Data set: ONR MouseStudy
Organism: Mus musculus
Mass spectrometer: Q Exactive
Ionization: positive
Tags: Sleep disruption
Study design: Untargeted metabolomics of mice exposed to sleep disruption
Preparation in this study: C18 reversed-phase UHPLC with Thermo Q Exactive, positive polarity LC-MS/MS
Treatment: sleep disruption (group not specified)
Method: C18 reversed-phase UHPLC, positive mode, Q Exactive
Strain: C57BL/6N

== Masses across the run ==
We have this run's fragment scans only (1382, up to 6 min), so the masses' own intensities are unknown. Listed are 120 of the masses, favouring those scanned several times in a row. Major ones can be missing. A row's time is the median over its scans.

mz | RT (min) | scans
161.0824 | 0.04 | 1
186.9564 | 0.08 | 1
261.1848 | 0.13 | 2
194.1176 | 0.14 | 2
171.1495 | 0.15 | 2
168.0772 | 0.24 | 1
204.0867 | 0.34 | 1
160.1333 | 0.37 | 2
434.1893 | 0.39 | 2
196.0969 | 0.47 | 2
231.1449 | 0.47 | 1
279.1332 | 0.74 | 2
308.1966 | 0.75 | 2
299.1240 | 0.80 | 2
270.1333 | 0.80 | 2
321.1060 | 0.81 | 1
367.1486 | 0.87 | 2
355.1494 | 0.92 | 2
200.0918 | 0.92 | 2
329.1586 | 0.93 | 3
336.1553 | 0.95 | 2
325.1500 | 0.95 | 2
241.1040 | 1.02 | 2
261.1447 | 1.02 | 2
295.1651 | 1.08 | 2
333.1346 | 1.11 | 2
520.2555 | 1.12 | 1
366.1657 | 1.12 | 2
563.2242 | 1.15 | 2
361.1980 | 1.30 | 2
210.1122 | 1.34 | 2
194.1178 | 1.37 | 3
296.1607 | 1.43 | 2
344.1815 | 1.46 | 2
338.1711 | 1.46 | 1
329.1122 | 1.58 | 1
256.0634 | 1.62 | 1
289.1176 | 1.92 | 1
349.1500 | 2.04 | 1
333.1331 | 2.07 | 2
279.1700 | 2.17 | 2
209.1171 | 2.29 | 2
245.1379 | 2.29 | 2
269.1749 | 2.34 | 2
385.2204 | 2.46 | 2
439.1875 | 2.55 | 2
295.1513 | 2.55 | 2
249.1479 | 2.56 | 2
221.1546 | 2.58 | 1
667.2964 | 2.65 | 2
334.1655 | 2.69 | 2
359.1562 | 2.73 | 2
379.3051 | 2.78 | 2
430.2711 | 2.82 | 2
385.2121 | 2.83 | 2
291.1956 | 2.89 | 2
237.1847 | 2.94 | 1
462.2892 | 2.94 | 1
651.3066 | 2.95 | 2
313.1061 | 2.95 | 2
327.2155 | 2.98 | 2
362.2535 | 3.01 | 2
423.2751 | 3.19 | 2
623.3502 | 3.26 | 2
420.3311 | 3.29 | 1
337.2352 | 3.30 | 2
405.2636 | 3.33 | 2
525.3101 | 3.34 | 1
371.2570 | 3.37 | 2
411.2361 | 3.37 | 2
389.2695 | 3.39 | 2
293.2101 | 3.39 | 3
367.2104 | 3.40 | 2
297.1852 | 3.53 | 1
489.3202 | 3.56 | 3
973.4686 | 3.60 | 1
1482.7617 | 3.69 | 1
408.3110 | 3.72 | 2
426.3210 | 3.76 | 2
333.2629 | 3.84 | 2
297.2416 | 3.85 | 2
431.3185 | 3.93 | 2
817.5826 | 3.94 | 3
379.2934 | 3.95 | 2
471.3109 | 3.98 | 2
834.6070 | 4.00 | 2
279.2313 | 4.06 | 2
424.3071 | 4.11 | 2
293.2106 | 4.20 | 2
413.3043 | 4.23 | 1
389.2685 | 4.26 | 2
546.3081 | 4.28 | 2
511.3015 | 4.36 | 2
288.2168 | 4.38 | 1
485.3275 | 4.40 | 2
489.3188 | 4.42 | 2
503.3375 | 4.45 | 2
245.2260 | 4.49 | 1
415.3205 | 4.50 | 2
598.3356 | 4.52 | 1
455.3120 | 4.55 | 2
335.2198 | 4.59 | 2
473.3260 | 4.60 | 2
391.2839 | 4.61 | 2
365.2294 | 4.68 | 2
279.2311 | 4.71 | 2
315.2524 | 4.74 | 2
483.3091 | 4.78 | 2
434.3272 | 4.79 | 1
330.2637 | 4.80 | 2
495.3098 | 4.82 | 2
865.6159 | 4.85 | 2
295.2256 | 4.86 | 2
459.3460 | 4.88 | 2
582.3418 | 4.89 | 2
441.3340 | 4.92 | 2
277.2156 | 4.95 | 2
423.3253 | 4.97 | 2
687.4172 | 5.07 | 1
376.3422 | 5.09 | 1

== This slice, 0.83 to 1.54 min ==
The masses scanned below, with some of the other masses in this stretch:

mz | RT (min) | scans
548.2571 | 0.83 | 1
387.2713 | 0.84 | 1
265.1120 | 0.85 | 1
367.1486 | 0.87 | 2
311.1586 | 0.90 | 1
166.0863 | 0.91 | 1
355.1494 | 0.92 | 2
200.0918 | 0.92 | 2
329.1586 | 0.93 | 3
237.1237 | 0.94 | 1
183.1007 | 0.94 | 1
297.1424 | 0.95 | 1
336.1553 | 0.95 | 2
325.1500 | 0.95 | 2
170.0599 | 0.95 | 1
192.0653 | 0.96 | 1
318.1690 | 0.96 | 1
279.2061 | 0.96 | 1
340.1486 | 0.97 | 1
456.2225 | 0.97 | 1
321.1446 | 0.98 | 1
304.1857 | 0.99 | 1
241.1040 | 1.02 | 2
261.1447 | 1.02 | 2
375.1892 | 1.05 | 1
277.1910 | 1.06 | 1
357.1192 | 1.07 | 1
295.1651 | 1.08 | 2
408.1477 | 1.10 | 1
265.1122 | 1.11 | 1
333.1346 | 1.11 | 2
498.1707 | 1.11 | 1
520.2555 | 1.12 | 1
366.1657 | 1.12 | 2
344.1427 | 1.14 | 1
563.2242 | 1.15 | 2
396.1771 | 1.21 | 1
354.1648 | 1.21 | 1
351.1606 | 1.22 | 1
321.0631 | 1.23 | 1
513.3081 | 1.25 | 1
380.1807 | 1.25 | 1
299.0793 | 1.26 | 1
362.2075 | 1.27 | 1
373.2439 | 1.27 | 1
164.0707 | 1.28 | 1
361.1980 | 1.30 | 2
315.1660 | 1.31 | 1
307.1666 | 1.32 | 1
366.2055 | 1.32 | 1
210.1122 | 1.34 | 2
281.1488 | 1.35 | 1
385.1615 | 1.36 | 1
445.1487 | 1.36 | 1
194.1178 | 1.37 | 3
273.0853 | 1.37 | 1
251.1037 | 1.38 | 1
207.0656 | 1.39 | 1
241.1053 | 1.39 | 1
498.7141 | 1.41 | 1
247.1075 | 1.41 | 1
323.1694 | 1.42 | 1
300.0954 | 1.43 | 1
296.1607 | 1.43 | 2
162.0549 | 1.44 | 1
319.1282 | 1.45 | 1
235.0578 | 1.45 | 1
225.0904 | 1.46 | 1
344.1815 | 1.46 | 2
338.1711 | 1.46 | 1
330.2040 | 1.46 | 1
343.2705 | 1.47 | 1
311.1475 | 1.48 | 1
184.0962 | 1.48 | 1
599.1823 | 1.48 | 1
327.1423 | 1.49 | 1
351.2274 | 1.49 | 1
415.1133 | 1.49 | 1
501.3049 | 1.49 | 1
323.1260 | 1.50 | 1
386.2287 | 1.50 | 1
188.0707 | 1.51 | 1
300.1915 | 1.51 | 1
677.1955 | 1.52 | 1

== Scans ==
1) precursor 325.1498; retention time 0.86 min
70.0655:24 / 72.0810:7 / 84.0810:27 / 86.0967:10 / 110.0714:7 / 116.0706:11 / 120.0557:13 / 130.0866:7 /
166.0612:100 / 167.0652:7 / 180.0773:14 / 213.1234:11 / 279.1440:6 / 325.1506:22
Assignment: Low-mass fragments fit 116.0706 C5H10NO2+, 86.0967 C5H12N+, 84.0810 C5H10N+, 72.0810 C4H10N+, 70.0655 C4H8N+. Possible markers: 84.0810 (lysine or pipecolate immonium), 70.0655 (proline immonium). Candidate ion formulas, none certain: C14H21N4O5+ 0.41.

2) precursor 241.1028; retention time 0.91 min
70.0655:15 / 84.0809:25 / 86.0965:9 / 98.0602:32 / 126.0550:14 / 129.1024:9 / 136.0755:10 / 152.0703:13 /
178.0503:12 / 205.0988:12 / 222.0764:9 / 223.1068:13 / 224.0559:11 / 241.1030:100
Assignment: Low-mass fragments fit 70.0655 C4H8N+. Possible markers: 70.0655 (proline immonium).

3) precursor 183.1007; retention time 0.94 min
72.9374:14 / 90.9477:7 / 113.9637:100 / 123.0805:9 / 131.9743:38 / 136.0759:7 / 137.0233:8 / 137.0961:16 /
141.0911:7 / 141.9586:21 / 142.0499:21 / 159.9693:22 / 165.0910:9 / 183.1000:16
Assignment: Best ion formula, uncertain: C10H15O3+. Possibly formed in the source. Much of the strong signal is not assigned to this ion.

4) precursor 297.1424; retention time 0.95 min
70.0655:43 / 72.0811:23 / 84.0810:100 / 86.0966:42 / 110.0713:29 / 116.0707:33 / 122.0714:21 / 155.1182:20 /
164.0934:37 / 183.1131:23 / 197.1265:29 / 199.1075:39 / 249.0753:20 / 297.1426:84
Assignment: Likely formula C14H20N2O5 ([M+H]+, ion C14H21N2O5+). This scan alone may not settle the call.
Chance of each structure: CC(=O)NC(CCCCn1cc(O)c(=O)cc1C)C(=O)O as [M+H]+ (in silico): 0.04; CC(=O)NC(CCCCn1ccc(=O)c(O)c1C)C(=O)O as [M+H]+ (in silico): 0.03; CC(=O)NC(CCCC[n+]1cc(O)cc(CO)c1)C(=O)O as [M]+: 0.03; other: 0.90
Annotated peaks: m/z 297.1426 precursor; m/z 199.1075 C9H15N2O3+ (loss of C5H6O2); m/z 183.1131 C9H15N2O2+; m/z 164.0934 C9H12N2O+•; m/z 155.1182 C8H15N2O+; m/z 116.0707 C5H10NO2+; m/z 86.0966 C5H12N+; m/z 84.0810 C5H10N+; m/z 72.0811 C4H10N+; m/z 70.0655 C4H8N+

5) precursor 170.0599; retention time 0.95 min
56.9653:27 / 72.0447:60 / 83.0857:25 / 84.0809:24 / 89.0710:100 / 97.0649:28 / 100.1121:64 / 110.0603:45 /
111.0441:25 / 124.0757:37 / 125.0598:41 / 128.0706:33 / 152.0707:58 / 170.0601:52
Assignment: Best ion formula, uncertain: C11H8NO+. Another ion of the same compound would help confirm this. Much of the strong signal is not assigned to this ion.

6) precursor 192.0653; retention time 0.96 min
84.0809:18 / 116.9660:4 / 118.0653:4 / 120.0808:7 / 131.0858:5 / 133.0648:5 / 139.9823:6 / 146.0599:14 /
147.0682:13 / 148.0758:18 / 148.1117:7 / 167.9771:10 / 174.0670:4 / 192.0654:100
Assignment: Composition C10H10NO3+; not identified further. Possibly formed in the source.

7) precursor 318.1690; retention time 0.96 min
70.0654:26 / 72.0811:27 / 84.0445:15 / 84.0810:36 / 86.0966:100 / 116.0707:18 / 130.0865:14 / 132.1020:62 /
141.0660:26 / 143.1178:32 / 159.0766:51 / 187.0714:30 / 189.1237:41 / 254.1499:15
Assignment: Low-mass fragments fit 116.0707 C5H10NO2+, 86.0966 C5H12N+, 84.0810 C5H10N+, 84.0445 C4H6NO+, 72.0811 C4H10N+, 70.0654 C4H8N+. Possible markers: 86.0966 (leucine or isoleucine immonium), 84.0810 (lysine or pipecolate immonium), 84.0445 (glutamate or glutamine fragment).

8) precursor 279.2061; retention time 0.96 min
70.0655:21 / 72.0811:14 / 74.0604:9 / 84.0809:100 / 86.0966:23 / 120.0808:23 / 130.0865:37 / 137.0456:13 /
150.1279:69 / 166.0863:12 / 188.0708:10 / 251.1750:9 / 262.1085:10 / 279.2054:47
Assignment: Best ion formula, uncertain: C16H27N2O2+.
Annotated peaks: m/z 279.2054 precursor; m/z 251.1750 C14H23N2O2+ (loss of C2H4); m/z 166.0863 C9H12NO2+; m/z 150.1279 C10H16N+; m/z 130.0865 C6H12NO2+; m/z 120.0808 C8H10N+; m/z 86.0966 C5H12N+; m/z 84.0809 C5H10N+; m/z 74.0604 C3H8NO+; m/z 72.0811 C4H10N+; m/z 70.0655 C4H8N+

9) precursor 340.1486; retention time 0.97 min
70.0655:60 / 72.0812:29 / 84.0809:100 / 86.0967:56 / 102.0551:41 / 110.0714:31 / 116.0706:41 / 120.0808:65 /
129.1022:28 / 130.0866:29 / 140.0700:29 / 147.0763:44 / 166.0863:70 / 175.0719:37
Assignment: Candidate ion formulas, none certain: C15H22N3O6+ 0.57. If right, neutral C15H21N3O6, [M+H]+. If C15H22N3O6+: fragments: 175.0719 C6H11N2O4+, 166.0863 C9H12NO2+, 147.0763 C5H11N2O3+, 140.0700 C7H10NO2+, 130.0866 C6H12NO2+, 129.1022 C6H13N2O+, 120.0808 C8H10N+, 116.0706 C5H10NO2+, 110.0714 C5H8N3+, 102.0551 C4H8NO2+, 86.0967 C5H12N+, 84.0809 C5H10N+, 72.0812 C4H10N+, 70.0655 C4H8N+. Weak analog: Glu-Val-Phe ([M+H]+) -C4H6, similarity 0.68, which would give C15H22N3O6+.

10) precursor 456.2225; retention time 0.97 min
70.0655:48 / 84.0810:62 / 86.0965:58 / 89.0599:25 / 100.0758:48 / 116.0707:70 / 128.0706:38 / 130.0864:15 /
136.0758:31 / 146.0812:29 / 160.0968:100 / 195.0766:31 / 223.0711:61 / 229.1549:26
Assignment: Low-mass fragments fit 146.0812 C6H12NO3+, 116.0707 C5H10NO2+, 89.0599 C4H9O2+, 86.0965 C5H12N+, 84.0810 C5H10N+, 70.0655 C4H8N+. Possible markers: 89.0599 (polyethylene glycol unit), 86.0965 (leucine or isoleucine immonium), 84.0810 (lysine or pipecolate immonium).

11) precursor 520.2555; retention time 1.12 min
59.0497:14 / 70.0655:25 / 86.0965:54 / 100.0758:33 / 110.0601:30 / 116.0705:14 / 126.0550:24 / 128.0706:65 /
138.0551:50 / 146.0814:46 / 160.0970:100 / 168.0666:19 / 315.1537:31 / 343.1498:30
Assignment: Low-mass fragments fit 146.0814 C6H12NO3+, 116.0705 C5H10NO2+, 86.0965 C5H12N+, 70.0655 C4H8N+, 59.0497 C3H7O+. Possible markers: 86.0965 (leucine or isoleucine immonium), 70.0655 (proline immonium).

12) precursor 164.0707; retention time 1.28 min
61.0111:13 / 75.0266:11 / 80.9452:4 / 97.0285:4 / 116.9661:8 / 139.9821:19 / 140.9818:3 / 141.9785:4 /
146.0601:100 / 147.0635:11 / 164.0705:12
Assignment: Likely formula C9H9NO2 ([M+H]+, ion C9H10NO2+).
Chance of each structure for C9H9NO2 [M+H]+: 3-hydroxy-3-methyloxindole, CC1(O)C(=O)Nc2ccccc21: 0.23; 2-(ethylideneamino)benzoic acid, CC=Nc1ccccc1C(=O)O: 0.03; other: 0.74
Annotated peaks: m/z 164.0705 precursor; m/z 146.0601 C9H8NO+ (loss of H2O)

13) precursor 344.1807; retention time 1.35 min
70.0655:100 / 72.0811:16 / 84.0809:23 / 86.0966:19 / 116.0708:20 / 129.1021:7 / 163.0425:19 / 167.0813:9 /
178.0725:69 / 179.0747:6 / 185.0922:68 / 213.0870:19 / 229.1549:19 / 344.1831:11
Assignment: Likely formula C15H25N3O6 ([M+H]+, ion C15H26N3O6+).
Chance of each structure for C15H25N3O6 [M+H]+: Asp-Pro-Ile, CCC(C)C(NC(=O)C1CCCN1C(=O)C(N)CC(=O)O)C(=O)O: 0.10; other: 0.90
Annotated peaks: m/z 344.1831 precursor; m/z 229.1549 C11H21N2O3+; m/z 213.0870 C9H13N2O4+; m/z 185.0922 C8H13N2O3+; m/z 178.0725 C9H10N2O2+•; m/z 167.0813 C8H11N2O2+; m/z 129.1021 C6H13N2O+; m/z 116.0708 C5H10NO2+; m/z 86.0966 C5H12N+; m/z 84.0809 C5H10N+; m/z 72.0811 C4H10N+; m/z 70.0655 C4H8N+

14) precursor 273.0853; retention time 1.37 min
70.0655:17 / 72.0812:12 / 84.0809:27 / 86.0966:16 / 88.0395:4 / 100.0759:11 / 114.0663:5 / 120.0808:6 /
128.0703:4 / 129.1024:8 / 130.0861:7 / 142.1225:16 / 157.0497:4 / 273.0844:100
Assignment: Composition C12H14N2NaO4+; not identified further. Another ion of the same compound would help confirm this.
Annotated peaks: m/z 273.0844 precursor; m/z 157.0497 C7H9O4+; m/z 130.0861 C6H12NO2+; m/z 128.0703 C6H10NO2+; m/z 120.0808 C8H10N+; m/z 100.0759 C5H10NO+; m/z 88.0395 C3H6NO2+; m/z 84.0809 C5H10N+; m/z 72.0812 C4H10N+; m/z 70.0655 C4H8N+

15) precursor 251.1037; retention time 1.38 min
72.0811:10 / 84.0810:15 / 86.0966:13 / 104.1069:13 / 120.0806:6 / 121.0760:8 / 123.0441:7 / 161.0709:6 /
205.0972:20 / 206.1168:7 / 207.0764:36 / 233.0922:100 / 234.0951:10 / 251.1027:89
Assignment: Composition C12H15N2O4+; not identified further.
Annotated peaks: m/z 251.1027 precursor; m/z 233.0922 C12H13N2O3+ (loss of H2O); m/z 207.0764 C10H11N2O3+ (loss of C2H4O); m/z 205.0972 C11H13N2O2+ (loss of CH2O2); m/z 161.0709 C9H9N2O+ (loss of C3H6O3); m/z 123.0441 C7H7O2+; m/z 121.0760 C7H9N2+; m/z 120.0806 C8H10N+; m/z 84.0810 C5H10N+; m/z 72.0811 C4H10N+

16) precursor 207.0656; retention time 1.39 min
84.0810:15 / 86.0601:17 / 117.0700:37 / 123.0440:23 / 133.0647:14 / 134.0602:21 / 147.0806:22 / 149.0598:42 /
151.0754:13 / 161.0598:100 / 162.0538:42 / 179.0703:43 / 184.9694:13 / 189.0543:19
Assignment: Precursor ion composition C11H11O4+; no structure assigned.
Annotated peaks: m/z 189.0543 C11H9O3+ (loss of H2O); m/z 179.0703 C10H11O3+ (loss of CO); m/z 161.0598 C10H9O2+ (loss of CH2O2); m/z 151.0754 C9H11O2+ (loss of C2O2); m/z 149.0598 C9H9O2+ (loss of C2H2O2); m/z 133.0647 C9H9O+ (loss of C2H2O3); m/z 123.0440 C7H7O2+ (loss of C4H4O2); m/z 117.0700 C9H9+ (loss of C2H2O4)

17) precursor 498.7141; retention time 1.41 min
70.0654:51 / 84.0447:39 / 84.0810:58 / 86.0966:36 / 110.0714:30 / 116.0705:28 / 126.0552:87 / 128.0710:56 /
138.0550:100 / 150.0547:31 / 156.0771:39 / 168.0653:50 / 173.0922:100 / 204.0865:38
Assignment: Low-mass fragments fit 128.0710 C6H10NO2+, 116.0705 C5H10NO2+, 86.0966 C5H12N+, 84.0810 C5H10N+, 84.0447 C4H6NO+, 70.0654 C4H8N+. Possible markers: 84.0810 (lysine or pipecolate immonium), 84.0447 (glutamate or glutamine fragment), 70.0654 (proline immonium).

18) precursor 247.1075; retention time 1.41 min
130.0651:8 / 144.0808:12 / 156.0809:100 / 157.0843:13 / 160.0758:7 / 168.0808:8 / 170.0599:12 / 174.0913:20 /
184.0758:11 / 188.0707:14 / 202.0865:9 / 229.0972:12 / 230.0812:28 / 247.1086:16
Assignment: Likely formula C13H14N2O3 ([M+H]+, ion C13H15N2O3+).
Chance of each structure for C13H14N2O3 [M+H]+: O=C(O)C1Cc2c([nH]c3ccccc23)C(CO)N1: 0.43; 2-amino-5-(1H-indol-3-yl)-4-oxopentanoic acid, NC(CC(=O)Cc1c[nH]c2ccccc12)C(=O)O: 0.04; other: 0.53
Annotated peaks: m/z 247.1086 precursor; m/z 230.0812 C13H12NO3+ (loss of NH3); m/z 229.0972 C13H13N2O2+ (loss of H2O); m/z 202.0865 C12H12NO2+ (loss of CH3NO); m/z 188.0707 C11H10NO2+ (loss of C2H5NO); m/z 184.0758 C12H10NO+ (loss of CH5NO2); m/z 174.0913 C11H12NO+ (loss of C2H3NO2); m/z 170.0599 C11H8NO+ (loss of C2H7NO2); m/z 168.0808 C12H10N+ (loss of CH5NO3); m/z 160.0758 C10H10NO+ (loss of C3H5NO2); m/z 156.0809 C11H10N+ (loss of C2H5NO3); m/z 144.0808 C10H10N+; m/z 130.0651 C9H8N+

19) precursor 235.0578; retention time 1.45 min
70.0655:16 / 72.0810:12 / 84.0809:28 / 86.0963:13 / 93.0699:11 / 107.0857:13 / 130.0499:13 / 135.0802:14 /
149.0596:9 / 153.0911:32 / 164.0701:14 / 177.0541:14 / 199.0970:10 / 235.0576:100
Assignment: Low-mass fragments fit 130.0499 C5H8NO3+, 107.0857 C8H11+, 93.0699 C7H9+, 86.0963 C5H12N+, 84.0809 C5H10N+, 72.0810 C4H10N+, 70.0655 C4H8N+. Possible markers: 86.0963 (leucine or isoleucine immonium), 84.0809 (lysine or pipecolate immonium), 70.0655 (proline immonium).

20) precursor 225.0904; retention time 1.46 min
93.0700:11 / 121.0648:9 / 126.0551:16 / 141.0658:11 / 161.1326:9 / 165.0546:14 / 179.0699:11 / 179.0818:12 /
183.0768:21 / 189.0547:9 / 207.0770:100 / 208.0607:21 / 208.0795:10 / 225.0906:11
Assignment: Best ion formula, uncertain: C15H13O2+. This spectrum alone may not be enough to confirm it.

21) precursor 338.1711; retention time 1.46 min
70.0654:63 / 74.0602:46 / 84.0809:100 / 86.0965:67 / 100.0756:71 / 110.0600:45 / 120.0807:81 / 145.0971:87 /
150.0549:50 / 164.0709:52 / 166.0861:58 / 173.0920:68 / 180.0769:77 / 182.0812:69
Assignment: Likely formula C16H23N3O5 ([M+H]+, ion C16H24N3O5+).
Chance of each structure for C16H23N3O5 [M+H]+: Thr-Ala-Phe, CC(NC(=O)C(N)C(C)O)C(=O)NC(Cc1ccccc1)C(=O)O: 0.18; Ala-Thr-Phe, CC(N)C(=O)NC(C(=O)NC(Cc1ccccc1)C(=O)O)C(C)O: 0.11; other: 0.71
Annotated peaks: m/z 182.0812 C9H12NO3+; m/z 180.0769 C8H10N3O2+; m/z 173.0920 C7H13N2O3+; m/z 166.0861 C9H12NO2+; m/z 164.0709 C9H10NO2+; m/z 150.0549 C8H8NO2+; m/z 145.0971 C6H13N2O2+; m/z 120.0807 C8H10N+; m/z 110.0600 C6H8NO+; m/z 100.0756 C5H10NO+; m/z 86.0965 C5H12N+; m/z 84.0809 C5H10N+; m/z 74.0602 C3H8NO+; m/z 70.0654 C4H8N+

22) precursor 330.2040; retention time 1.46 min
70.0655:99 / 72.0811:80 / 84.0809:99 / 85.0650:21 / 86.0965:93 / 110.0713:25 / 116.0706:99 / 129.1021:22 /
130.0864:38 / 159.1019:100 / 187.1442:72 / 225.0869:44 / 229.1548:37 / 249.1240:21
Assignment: Best ion formula, uncertain: C15H28N3O5+. This scan alone may not settle the call.
Annotated peaks: m/z 249.1240 C13H17N2O3+; m/z 229.1548 C11H21N2O3+; m/z 187.1442 C9H19N2O2+; m/z 159.1019 C8H15O3+; m/z 130.0864 C6H12NO2+; m/z 129.1021 C6H13N2O+; m/z 116.0706 C5H10NO2+; m/z 110.0713 C5H8N3+; m/z 86.0965 C5H12N+; m/z 85.0650 C5H9O+; m/z 84.0809 C5H10N+; m/z 72.0811 C4H10N+; m/z 70.0655 C4H8N+

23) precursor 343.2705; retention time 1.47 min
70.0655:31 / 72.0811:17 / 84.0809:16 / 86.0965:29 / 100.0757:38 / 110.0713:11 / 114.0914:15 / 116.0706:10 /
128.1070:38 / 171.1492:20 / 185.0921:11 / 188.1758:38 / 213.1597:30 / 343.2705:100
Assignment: Likely formula C17H34N4O3 ([M+H]+, ion C17H35N4O3+).
Annotated peaks: m/z 343.2705 precursor; m/z 213.1597 C11H21N2O2+; m/z 188.1758 C9H22N3O+; m/z 185.0921 C8H13N2O3+; m/z 171.1492 C9H19N2O+; m/z 128.1070 C7H14NO+; m/z 116.0706 C5H10NO2+; m/z 114.0914 C6H12NO+; m/z 110.0713 C5H8N3+; m/z 100.0757 C5H10NO+; m/z 86.0965 C5H12N+; m/z 84.0809 C5H10N+; m/z 72.0811 C4H10N+; m/z 70.0655 C4H8N+

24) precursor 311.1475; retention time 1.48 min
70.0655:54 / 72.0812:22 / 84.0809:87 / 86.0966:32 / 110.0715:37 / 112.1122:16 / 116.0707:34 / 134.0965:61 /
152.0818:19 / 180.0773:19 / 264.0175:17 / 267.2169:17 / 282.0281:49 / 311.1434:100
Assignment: Low-mass fragments fit 134.0965 C9H12N+, 116.0707 C5H10NO2+, 112.1122 C7H14N+, 86.0966 C5H12N+, 84.0809 C5H10N+, 72.0812 C4H10N+, 70.0655 C4H8N+. Possible markers: 86.0966 (leucine or isoleucine immonium), 84.0809 (lysine or pipecolate immonium), 70.0655 (proline immonium).

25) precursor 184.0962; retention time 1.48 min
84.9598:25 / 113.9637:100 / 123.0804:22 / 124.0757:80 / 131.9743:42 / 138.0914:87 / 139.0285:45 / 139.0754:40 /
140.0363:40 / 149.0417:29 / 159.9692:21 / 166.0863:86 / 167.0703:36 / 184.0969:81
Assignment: Likely formula C9H13NO3 ([M+H]+, ion C9H14NO3+).
Annotated peaks: m/z 184.0969 precursor; m/z 167.0703 C9H11O3+ (loss of NH3); m/z 166.0863 C9H12NO2+ (loss of H2O); m/z 139.0754 C8H11O2+ (loss of CH3NO); m/z 138.0914 C8H12NO+ (loss of CH2O2); m/z 124.0757 C7H10NO+ (loss of C2H4O2); m/z 123.0804 C8H11O+ (loss of CH3NO2)

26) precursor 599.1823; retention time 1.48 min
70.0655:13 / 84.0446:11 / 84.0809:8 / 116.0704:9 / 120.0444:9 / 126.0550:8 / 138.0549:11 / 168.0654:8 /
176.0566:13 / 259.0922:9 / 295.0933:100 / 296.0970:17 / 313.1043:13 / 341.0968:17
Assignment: Low-mass fragments fit 116.0704 C5H10NO2+, 84.0809 C5H10N+, 84.0446 C4H6NO+, 70.0655 C4H8N+.

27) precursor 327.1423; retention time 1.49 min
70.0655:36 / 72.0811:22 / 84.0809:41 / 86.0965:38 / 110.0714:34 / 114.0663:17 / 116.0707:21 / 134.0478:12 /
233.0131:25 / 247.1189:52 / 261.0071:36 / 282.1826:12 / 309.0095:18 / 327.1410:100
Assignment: Low-mass fragments fit 116.0707 C5H10NO2+, 86.0965 C5H12N+, 84.0809 C5H10N+, 72.0811 C4H10N+, 70.0655 C4H8N+. Possible markers: 86.0965 (leucine or isoleucine immonium), 84.0809 (lysine or pipecolate immonium), 70.0655 (proline immonium).

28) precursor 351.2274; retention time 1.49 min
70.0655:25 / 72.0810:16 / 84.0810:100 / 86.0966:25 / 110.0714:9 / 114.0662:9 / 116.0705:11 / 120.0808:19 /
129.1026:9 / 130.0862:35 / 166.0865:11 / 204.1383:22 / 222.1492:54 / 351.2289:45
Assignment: Best ion formula, uncertain: C19H31N2O4+. This scan alone may not settle the call.
Annotated peaks: m/z 351.2289 precursor; m/z 222.1492 C13H20NO2+; m/z 204.1383 C13H18NO+; m/z 166.0865 C9H12NO2+; m/z 130.0862 C6H12NO2+; m/z 129.1026 C6H13N2O+; m/z 120.0808 C8H10N+; m/z 116.0705 C5H10NO2+; m/z 86.0966 C5H12N+; m/z 84.0810 C5H10N+; m/z 72.0810 C4H10N+; m/z 70.0655 C4H8N+

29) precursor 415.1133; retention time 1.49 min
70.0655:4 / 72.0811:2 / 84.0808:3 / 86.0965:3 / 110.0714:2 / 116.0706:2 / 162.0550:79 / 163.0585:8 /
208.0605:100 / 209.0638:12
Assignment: Best ion formula, uncertain: C20H19N2O8+.
Annotated peaks: m/z 208.0605 C10H10NO4+; m/z 162.0550 C9H8NO2+; m/z 70.0655 C4H8N+

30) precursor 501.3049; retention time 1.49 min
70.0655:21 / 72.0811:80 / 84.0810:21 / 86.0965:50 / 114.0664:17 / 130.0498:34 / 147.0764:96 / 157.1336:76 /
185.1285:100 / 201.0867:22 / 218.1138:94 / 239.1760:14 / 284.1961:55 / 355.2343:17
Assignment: Low-mass fragments fit 130.0498 C5H8NO3+, 86.0965 C5H12N+, 84.0810 C5H10N+, 72.0811 C4H10N+, 70.0655 C4H8N+. Possible markers: 86.0965 (leucine or isoleucine immonium), 84.0810 (lysine or pipecolate immonium), 70.0655 (proline immonium).

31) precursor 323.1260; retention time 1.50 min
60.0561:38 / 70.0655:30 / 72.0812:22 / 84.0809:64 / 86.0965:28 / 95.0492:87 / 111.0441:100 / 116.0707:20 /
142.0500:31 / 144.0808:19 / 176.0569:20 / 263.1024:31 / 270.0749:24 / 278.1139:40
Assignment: Low-mass fragments fit 144.0808 C10H10N+, 142.0500 C6H8NO3+, 116.0707 C5H10NO2+, 86.0965 C5H12N+, 84.0809 C5H10N+, 72.0812 C4H10N+, 70.0655 C4H8N+. Possible markers: 86.0965 (leucine or isoleucine immonium), 84.0809 (lysine or pipecolate immonium), 70.0655 (proline immonium).

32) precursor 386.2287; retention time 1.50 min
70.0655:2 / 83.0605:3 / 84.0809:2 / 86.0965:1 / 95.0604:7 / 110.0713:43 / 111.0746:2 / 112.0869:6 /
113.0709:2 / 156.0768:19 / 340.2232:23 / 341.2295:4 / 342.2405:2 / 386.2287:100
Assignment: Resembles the [M+H]+ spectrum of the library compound (CCCCCC(C)NC(Cc1cnc[nH]1)C(=O)O, m/z 254.1863); the precursor differs by +C5H8O4. Formula C18H31N3O6, [M+H]+. The link is tentative.
Annotated peaks: m/z 386.2287 precursor; m/z 342.2405 C17H32N3O4+ (loss of CO2); m/z 340.2232 C17H30N3O4+ (loss of CH2O2); m/z 156.0768 C6H10N3O2+; m/z 112.0869 C5H10N3+; m/z 110.0713 C5H8N3+; m/z 95.0604 C5H7N2+; m/z 83.0605 C4H7N2+

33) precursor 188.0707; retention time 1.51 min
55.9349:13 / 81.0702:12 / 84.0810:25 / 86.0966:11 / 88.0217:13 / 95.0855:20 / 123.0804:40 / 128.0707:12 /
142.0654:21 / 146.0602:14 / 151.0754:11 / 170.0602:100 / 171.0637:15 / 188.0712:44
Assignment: Composition C11H10NO2+; not identified further.

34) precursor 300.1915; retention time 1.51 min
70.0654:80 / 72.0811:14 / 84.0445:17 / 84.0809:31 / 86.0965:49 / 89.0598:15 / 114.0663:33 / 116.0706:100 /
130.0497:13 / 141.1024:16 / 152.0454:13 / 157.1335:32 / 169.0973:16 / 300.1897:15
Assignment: Likely formula C14H25N3O4 ([M+H]+, ion C14H26N3O4+). Likely class: Carboxylic acids and derivatives.
Chance of each structure for C14H25N3O4 [M+H]+: Ala-Ile-Pro, CCC(C)C(NC(=O)C(C)N)C(=O)N1CCCC1C(=O)O: 0.50; Ala-Leu-Pro, CC(C)CC(NC(=O)C(C)N)C(=O)N1CCCC1C(=O)O: 0.04; Leu-Ala-Pro, CC(C)CC(N)C(=O)NC(C)C(=O)N1CCCC1C(=O)O: 0.03; other: 0.43
Annotated peaks: m/z 300.1897 precursor; m/z 169.0973 C8H13N2O2+; m/z 157.1335 C8H17N2O+; m/z 152.0454 C6H6N3O2+; m/z 141.1024 C7H13N2O+; m/z 130.0497 C5H8NO3+; m/z 116.0706 C5H10NO2+; m/z 114.0663 C4H8N3O+; m/z 86.0965 C5H12N+; m/z 84.0809 C5H10N+; m/z 84.0445 C4H6NO+; m/z 72.0811 C4H10N+; m/z 70.0654 C4H8N+

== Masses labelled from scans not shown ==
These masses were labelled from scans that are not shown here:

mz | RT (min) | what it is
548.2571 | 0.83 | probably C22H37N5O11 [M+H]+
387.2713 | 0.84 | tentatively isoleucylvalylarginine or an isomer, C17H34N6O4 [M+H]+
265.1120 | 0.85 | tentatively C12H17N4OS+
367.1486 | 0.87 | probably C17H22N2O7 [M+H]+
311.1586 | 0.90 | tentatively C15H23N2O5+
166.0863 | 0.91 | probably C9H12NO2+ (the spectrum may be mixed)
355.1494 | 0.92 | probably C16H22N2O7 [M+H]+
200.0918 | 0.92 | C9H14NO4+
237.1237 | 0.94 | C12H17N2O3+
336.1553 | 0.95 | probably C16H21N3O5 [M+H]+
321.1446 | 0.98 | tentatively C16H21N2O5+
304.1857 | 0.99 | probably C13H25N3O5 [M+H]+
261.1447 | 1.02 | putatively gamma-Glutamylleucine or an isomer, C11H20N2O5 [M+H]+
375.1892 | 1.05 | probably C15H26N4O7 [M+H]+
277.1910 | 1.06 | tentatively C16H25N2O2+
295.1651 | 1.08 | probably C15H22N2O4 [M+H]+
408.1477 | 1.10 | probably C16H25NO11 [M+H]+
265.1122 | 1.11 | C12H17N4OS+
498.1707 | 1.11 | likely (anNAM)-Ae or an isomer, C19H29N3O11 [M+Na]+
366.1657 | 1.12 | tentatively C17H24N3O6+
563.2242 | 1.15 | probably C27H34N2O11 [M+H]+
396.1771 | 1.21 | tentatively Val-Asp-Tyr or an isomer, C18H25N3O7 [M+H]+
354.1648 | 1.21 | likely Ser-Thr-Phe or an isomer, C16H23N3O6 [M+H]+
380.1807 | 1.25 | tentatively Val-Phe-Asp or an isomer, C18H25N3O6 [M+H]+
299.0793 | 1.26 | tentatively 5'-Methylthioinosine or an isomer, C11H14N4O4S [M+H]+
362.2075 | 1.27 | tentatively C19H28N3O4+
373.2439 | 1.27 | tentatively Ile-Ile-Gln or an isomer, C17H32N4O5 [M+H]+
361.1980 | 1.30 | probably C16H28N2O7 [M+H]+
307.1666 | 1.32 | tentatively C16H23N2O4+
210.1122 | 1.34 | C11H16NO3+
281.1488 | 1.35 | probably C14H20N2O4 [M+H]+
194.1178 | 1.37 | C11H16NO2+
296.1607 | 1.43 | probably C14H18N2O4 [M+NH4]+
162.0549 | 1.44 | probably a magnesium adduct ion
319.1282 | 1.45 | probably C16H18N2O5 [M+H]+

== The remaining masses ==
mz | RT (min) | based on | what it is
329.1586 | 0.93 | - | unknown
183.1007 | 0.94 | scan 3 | tentatively C10H15O3+ (the spectrum may be mixed)
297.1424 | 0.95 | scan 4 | probably C14H20N2O5 [M+H]+
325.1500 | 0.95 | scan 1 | unknown
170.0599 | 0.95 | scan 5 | tentatively C11H8NO+ (the spectrum may be mixed)
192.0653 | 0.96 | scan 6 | probably C10H10NO3+
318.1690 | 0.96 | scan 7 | unknown
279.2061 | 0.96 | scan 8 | tentatively C16H27N2O2+
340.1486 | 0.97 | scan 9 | unknown
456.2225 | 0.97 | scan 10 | unknown
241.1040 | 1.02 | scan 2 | unknown
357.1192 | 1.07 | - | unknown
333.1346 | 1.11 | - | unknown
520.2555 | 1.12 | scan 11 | unknown
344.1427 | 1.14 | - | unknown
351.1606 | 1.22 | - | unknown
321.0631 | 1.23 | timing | probably [M+Na]+ of the molecule that gives 299.0793 (tentatively 5'-Methylthioinosine or an isomer)
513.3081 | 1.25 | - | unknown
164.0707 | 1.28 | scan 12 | probably C9H9NO2 [M+H]+
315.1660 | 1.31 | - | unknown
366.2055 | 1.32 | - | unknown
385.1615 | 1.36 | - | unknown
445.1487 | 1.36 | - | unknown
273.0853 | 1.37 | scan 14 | probably C12H14N2NaO4+
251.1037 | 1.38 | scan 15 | C12H15N2O4+
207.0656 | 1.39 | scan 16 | C11H11O4+
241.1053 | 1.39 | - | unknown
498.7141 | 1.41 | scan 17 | unknown
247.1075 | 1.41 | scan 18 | probably C13H14N2O3 [M+H]+
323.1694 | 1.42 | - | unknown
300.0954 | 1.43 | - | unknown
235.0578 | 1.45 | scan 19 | unknown
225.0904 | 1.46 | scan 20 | tentatively C15H13O2+
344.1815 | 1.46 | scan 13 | probably C15H25N3O6 [M+H]+
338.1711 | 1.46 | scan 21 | probably C16H23N3O5 [M+H]+
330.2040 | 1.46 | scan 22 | tentatively C15H28N3O5+
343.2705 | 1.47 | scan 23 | probably C17H34N4O3 [M+H]+
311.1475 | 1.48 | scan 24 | unknown
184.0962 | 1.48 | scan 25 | probably C9H13NO3 [M+H]+
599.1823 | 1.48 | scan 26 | unknown
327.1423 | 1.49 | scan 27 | unknown
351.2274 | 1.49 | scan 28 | tentatively C19H31N2O4+
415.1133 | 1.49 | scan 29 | tentatively C20H19N2O8+
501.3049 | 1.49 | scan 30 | unknown
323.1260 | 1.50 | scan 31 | unknown
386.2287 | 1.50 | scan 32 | probably C18H31N3O6 [M+H]+
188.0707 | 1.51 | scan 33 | probably C11H10NO2+
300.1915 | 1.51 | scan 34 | probably C14H25N3O4 [M+H]+
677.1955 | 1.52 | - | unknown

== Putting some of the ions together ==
- At 1.26 min, 2 masses probably come from one molecule, tentatively 5'-Methylthioinosine or an isomer (C11H14N4O4S): 299.0793 [M+H]+ and 321.0631 [M+Na]+.